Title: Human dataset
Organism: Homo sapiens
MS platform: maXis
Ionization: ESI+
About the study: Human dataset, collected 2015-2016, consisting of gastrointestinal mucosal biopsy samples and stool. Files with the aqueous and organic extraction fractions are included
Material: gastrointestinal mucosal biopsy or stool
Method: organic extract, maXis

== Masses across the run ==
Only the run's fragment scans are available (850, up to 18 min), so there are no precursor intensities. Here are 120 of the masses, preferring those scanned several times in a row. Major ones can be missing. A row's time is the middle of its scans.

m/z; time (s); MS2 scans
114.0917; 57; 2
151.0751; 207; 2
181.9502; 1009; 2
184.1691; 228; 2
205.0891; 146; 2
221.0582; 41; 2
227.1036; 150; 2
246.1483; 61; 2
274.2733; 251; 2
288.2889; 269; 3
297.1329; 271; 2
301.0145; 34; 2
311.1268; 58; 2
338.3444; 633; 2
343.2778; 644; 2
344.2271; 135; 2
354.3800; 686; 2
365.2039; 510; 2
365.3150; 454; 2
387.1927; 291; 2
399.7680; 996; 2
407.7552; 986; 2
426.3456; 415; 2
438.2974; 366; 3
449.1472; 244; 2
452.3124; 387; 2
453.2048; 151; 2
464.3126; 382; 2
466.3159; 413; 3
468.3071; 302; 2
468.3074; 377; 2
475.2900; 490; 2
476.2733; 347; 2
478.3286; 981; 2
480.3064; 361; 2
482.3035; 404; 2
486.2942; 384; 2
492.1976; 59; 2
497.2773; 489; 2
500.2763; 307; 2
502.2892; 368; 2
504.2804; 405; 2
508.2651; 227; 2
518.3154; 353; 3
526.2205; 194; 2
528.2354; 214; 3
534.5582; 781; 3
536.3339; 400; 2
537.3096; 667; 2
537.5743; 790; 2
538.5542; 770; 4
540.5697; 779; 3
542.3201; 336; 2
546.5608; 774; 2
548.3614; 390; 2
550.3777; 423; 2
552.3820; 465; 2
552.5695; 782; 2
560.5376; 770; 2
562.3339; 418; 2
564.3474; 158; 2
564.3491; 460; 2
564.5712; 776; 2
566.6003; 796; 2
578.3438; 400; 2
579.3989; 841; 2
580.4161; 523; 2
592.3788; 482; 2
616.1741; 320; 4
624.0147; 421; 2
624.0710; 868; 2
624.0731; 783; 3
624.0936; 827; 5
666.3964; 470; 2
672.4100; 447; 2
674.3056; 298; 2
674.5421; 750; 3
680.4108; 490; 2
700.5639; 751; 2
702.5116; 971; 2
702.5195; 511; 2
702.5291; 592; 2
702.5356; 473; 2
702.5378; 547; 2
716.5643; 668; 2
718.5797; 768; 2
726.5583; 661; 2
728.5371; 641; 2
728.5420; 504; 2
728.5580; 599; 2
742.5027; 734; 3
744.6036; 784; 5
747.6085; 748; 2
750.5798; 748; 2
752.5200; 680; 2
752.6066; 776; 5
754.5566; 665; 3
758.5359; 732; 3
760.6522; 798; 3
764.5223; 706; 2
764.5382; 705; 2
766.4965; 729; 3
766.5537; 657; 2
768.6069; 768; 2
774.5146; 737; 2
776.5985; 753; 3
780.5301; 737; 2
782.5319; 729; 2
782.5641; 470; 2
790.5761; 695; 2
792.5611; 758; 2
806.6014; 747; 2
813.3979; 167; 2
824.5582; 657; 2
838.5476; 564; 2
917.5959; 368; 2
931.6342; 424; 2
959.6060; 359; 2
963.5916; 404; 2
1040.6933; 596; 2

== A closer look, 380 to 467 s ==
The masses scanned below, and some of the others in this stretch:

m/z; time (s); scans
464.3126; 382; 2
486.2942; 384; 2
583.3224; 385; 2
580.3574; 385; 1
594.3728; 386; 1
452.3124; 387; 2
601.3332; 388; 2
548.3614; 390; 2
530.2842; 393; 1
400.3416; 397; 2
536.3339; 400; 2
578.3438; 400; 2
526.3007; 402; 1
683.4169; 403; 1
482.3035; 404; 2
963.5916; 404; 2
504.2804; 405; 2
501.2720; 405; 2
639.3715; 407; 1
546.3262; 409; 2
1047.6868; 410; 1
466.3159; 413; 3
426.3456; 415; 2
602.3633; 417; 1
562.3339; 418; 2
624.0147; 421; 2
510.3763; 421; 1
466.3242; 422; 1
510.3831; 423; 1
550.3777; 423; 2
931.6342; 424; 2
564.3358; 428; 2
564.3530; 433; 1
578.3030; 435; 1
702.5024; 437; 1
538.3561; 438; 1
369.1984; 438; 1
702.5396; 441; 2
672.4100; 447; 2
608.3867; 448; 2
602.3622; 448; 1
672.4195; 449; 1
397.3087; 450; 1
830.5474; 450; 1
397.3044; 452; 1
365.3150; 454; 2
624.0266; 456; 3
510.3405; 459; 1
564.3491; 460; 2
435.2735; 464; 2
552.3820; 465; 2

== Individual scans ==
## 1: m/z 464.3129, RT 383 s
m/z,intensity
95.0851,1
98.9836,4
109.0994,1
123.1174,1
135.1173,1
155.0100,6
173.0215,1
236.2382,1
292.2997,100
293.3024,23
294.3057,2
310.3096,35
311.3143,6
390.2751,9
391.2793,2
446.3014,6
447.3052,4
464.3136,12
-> Lipid LPE O-18:2 (C23H46NO6P, [M+H]+), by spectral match. Double-bond position and branching are not determined. (ether lysophosphatidylethanolamine).
Annotated peaks:
155.0100 = C3H8O5P+
292.2997 = C20H38N+
310.3096 = C20H40NO+
390.2751 = C20H41NO4P+
446.3014 = C23H45NO5P+
464.3136 = precursor

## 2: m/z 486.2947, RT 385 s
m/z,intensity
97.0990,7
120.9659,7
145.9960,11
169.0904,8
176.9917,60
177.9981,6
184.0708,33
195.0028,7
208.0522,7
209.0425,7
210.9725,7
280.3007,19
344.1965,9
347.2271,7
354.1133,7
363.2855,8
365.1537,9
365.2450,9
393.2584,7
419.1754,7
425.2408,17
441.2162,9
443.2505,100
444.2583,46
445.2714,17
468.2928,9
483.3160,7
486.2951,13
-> Comes out with scan 1, and the two masses fit one molecule, C23H46NO6P, as [M+H]+ there and [M+Na]+ here. A weak lead: LPE O-18:2, C23H46NO6P, [M+Na]+. (p = 0.60).
Annotated peaks:
145.9960 = C2H6NNaO3P+
176.9917 = C3H7NaO5P+
280.3007 = C19H38N+
363.2855 = C21H40NaO3+
365.2450 = C18H38O5P+
425.2408 = C21H39NaO5P+
443.2505 = C21H41NaO6P+
486.2951 = precursor

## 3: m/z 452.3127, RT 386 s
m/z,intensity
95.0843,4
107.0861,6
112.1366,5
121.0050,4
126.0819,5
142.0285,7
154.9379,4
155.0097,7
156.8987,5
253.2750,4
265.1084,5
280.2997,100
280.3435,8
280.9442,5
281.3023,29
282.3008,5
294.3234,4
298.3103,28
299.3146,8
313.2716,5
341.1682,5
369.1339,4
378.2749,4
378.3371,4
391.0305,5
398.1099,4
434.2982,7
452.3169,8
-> Probably LPE O-17:1, C22H46NO6P, as [M+H]+. (p = 0.76).
Annotated peaks:
95.0843 = C7H11+
107.0861 = C8H11+
121.0050 = C3H6O3P+
155.0097 = C3H8O5P+
280.2997 = C19H38N+
298.3103 = C19H40NO+
313.2716 = C19H37O3+
378.2749 = C19H41NO4P+
434.2982 = C22H45NO5P+
452.3169 = precursor

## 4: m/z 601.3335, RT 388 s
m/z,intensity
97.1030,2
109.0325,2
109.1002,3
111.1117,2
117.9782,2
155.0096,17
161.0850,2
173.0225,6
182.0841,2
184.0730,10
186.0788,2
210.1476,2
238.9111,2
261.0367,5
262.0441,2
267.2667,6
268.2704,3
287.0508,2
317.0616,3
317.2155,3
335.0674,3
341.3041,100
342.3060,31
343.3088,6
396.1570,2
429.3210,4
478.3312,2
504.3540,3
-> A weak lead: LPI 18:0, C27H53O12P, [M+H]+. (p = 0.62).
Annotated peaks:
155.0096 = C3H8O5P+
267.2667 = C18H35O+
341.3041 = C21H41O3+

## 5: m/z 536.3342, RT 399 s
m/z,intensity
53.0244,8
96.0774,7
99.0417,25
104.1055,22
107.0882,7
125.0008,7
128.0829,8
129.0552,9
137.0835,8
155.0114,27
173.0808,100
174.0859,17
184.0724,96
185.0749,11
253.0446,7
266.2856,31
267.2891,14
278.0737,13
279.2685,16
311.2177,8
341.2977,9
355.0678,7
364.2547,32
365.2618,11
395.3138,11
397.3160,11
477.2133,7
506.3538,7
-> Best ion formula, uncertain: C26H51NO8P+. (p = 0.59). Likely class: Glycerophospholipids.
Annotated peaks:
104.1055 = C5H14NO+
125.0008 = C2H6O4P+
129.0552 = C6H9O3+
173.0808 = C8H13O4+
253.0446 = C8H14O7P+
266.2856 = C18H36N+
279.2685 = C19H35O+
311.2177 = C18H31O4+
395.3138 = C24H43O4+

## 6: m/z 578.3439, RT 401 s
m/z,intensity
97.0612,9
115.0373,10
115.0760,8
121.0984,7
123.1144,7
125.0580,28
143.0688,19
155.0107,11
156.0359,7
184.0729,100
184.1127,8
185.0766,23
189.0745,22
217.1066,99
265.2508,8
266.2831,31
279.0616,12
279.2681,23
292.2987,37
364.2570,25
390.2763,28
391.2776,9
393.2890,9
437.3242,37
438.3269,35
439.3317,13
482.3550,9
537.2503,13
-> Losses from the precursor: C2H8NO4P to 437.3242. By mass alone: 115.0760 C6H11O2+. Tentative formulas, best first: C28H53NO9P+ 0.22. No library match.

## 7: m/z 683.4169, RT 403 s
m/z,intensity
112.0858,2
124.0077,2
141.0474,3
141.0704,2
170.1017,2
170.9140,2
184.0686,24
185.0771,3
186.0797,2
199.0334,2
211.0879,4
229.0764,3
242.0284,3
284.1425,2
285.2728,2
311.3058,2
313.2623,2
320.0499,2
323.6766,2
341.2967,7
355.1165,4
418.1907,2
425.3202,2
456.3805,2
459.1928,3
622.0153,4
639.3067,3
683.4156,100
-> By mass alone: 170.1017 C6H12N5O+, 141.0704 C11H9+. No formula scored well. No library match.

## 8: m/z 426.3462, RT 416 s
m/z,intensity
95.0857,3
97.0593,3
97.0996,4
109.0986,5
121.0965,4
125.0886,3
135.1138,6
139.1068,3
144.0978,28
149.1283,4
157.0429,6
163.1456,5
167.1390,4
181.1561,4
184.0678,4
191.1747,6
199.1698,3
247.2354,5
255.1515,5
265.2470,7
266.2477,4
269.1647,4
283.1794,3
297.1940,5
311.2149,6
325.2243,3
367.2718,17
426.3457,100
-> Losses from the precursor: C3H9N to 367.2718. By mass alone: 97.0996 C7H13+, 95.0857 C7H11+. No formula scored well. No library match.

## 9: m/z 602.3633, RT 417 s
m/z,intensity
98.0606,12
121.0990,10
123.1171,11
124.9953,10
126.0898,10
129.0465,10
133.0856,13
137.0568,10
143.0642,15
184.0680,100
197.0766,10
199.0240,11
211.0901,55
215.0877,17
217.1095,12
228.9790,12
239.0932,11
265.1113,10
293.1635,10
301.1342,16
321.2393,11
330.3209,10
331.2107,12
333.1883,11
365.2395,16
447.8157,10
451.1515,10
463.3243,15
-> By mass alone: 123.1171 C9H15+, 98.0606 C5H8NO+. No formula scored well. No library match.

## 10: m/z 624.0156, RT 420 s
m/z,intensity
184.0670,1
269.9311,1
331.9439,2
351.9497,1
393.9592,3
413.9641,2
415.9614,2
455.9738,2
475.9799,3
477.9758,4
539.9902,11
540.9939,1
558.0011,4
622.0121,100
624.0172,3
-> Likely inorganic or metal-containing ion. (p = 0.80)

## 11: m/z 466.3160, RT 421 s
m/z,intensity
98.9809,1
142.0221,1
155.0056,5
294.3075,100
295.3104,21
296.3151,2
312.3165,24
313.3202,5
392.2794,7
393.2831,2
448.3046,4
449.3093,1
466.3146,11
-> Best ion formula, uncertain: C26H44NO6+. The call may need more than this one scan. Much of the strong signal is not assigned to this ion.

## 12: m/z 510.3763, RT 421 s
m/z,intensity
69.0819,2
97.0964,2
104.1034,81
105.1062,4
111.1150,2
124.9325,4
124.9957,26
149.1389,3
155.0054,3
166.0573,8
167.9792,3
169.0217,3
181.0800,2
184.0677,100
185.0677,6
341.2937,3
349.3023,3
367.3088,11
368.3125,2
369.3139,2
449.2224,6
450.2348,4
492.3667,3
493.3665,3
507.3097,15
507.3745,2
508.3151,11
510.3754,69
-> Best ion formula, uncertain: C26H57NO4PS+.

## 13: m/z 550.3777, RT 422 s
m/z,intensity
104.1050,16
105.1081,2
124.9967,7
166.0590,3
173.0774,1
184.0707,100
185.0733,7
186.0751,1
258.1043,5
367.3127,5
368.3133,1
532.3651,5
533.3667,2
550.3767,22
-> Best ion formula, uncertain: C26H58NNaO7P+. This ion alone may not settle the call. (p = 0.57)

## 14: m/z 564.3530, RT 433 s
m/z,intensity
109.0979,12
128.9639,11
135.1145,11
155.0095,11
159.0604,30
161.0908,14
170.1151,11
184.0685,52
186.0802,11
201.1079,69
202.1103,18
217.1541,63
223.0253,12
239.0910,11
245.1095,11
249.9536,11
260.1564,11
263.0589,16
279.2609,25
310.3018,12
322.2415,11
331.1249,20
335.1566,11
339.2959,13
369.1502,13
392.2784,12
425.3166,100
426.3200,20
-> By mass alone: 161.0908 C6H13N2O3+. No formula scored well. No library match.

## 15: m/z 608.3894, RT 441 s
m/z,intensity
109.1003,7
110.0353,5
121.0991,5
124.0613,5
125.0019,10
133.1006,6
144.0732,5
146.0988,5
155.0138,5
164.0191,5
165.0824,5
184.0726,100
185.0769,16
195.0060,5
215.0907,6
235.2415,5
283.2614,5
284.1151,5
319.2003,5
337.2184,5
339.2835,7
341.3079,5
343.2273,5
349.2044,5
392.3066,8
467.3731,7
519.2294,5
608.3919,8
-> Best ion formula, uncertain: C30H59NO9P+. (p = 0.56).
Annotated peaks:
109.1003 = C8H13+
124.0613 = C3H10NO4+
133.1006 = C10H13+
164.0191 = C4H6NO6+
215.0907 = C10H15O5+
235.2415 = C17H31+
283.2614 = C18H35O2+
319.2003 = C16H32O4P+
467.3731 = C28H51O5+
608.3919 = precursor

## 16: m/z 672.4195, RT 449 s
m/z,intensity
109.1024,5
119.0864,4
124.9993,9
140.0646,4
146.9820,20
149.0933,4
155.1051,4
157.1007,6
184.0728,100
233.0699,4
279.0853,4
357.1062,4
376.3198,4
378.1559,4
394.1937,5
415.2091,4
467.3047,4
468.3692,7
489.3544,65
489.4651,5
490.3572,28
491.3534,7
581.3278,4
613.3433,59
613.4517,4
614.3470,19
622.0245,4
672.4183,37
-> Ion formula C33H64NNaO9P+; adduct and structure open. (p = 0.99). Likely class: Glycerophospholipids.
Annotated peaks:
146.9820 = C2H5NaO4P+
149.0933 = C8H14NaO+
157.1007 = C12H13+
394.1937 = C15H34NNaO7P+
415.2091 = C17H36O9P+
468.3692 = C27H50NO5+
613.3433 = C30H55NaO9P+
672.4183 = precursor

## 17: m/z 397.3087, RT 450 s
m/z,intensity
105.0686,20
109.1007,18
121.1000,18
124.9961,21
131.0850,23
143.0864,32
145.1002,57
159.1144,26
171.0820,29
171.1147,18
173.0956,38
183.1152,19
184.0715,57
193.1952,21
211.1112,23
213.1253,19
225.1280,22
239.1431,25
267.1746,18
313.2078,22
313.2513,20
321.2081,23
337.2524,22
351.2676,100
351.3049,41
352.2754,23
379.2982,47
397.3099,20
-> Losses from the precursor: H2O to 379.2982, CH2O2 to 351.3049, C2H6O to 351.2676. By mass alone: 131.0850 C10H11+, 109.1007 C8H13+. No formula scored well. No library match.

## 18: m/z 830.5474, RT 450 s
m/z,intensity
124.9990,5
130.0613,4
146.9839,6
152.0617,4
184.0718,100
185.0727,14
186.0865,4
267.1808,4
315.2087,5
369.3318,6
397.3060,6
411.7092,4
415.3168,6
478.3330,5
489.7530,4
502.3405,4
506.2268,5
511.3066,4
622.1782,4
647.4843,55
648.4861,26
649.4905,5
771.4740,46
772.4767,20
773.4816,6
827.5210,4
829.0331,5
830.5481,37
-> Best ion formula, uncertain: C42H82NNaO11P+. (p = 0.81).
Annotated peaks:
146.9839 = C4H4O4P+
267.1808 = C12H27O6+
369.3318 = C23H45O3+
478.3330 = C24H48NO8+
771.4740 = C39H73NaO11P+
830.5481 = precursor

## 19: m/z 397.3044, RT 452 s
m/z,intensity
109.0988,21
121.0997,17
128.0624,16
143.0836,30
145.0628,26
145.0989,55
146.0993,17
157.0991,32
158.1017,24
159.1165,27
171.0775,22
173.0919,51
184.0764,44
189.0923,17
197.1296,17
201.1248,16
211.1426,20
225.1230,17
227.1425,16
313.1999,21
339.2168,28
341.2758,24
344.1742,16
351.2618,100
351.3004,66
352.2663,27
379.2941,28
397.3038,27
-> Losses from the precursor: H2O to 379.2941, CH2O2 to 351.3004, C2H6O to 351.2618. By mass alone: 159.1165 C12H15+. Tentative formulas, best first: C25H42NaO2+ 0.16. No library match.

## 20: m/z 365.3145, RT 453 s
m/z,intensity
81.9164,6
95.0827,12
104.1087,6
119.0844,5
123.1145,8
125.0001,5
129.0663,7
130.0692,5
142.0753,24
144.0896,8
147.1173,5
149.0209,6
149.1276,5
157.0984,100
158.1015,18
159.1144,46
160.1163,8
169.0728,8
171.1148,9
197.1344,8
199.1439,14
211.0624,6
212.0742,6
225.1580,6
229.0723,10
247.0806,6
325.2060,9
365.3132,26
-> By mass alone: 147.1173 C11H15+. No formula scored well. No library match.

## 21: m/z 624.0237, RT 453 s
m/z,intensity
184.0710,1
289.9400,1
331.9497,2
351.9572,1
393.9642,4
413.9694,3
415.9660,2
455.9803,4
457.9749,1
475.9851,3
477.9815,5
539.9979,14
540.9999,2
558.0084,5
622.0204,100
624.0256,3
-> Likely inorganic or metal-containing ion. A better scan would help confirm this. (p = 0.62)

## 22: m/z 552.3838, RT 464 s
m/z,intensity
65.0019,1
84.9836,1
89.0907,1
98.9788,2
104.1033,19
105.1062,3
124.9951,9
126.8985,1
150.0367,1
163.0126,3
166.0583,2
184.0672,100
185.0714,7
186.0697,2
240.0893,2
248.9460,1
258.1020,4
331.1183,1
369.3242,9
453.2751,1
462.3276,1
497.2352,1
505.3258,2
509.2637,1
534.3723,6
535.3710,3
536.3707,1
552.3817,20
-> Best ion formula, uncertain: C31H54NO7+. The call may need more than this one scan. Much of the strong signal is not assigned to this ion.

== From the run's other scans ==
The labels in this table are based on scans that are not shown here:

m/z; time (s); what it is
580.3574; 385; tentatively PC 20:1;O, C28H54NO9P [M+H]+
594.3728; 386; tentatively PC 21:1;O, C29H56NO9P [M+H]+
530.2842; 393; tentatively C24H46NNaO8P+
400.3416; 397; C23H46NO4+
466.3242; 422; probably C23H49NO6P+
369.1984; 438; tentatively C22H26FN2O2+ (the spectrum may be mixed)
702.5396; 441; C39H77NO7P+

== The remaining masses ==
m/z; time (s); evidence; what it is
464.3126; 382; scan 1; putatively LPE O-18:2, C23H46NO6P [M+H]+
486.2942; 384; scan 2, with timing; probably [M+Na]+ of the molecule that gives 464.3126 (putatively LPE O-18:2)
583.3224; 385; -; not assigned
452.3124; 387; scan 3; likely LPE O-17:1, C22H46NO6P [M+H]+
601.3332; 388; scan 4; tentatively LPI 18:0, C27H53O12P [M+H]+
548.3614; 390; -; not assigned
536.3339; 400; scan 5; tentatively C26H51NO8P+
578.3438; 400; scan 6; not assigned
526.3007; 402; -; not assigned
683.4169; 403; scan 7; not assigned
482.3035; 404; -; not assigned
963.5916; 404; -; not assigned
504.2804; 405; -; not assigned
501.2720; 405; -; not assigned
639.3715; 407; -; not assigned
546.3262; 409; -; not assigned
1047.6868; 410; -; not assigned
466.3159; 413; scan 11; tentatively C26H44NO6+ (the spectrum may be mixed)
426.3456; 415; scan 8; not assigned
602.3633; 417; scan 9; not assigned
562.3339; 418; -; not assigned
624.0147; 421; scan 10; probably an inorganic or metal-containing ion
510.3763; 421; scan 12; tentatively C26H57NO4PS+
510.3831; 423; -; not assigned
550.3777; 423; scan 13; tentatively C26H58NNaO7P+
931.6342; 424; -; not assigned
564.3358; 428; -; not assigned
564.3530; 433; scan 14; not assigned
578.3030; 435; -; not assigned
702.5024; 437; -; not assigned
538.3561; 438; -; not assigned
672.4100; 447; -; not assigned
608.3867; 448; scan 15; tentatively C30H59NO9P+
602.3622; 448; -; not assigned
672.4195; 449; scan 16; C33H64NNaO9P+
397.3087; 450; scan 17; not assigned
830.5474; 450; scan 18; tentatively C42H82NNaO11P+
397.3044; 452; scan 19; not assigned
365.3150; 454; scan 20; not assigned
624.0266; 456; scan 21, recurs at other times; probably an inorganic or metal-containing ion (perhaps background, or a peak's tail)
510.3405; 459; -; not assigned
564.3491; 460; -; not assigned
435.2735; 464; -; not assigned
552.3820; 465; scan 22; tentatively C31H54NO7+ (the spectrum may be mixed)

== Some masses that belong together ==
- At 382 s, 2 masses probably come from one molecule, putatively LPE O-18:2 (C23H46NO6P): 464.3126 [M+H]+ and 486.2942 [M+Na]+.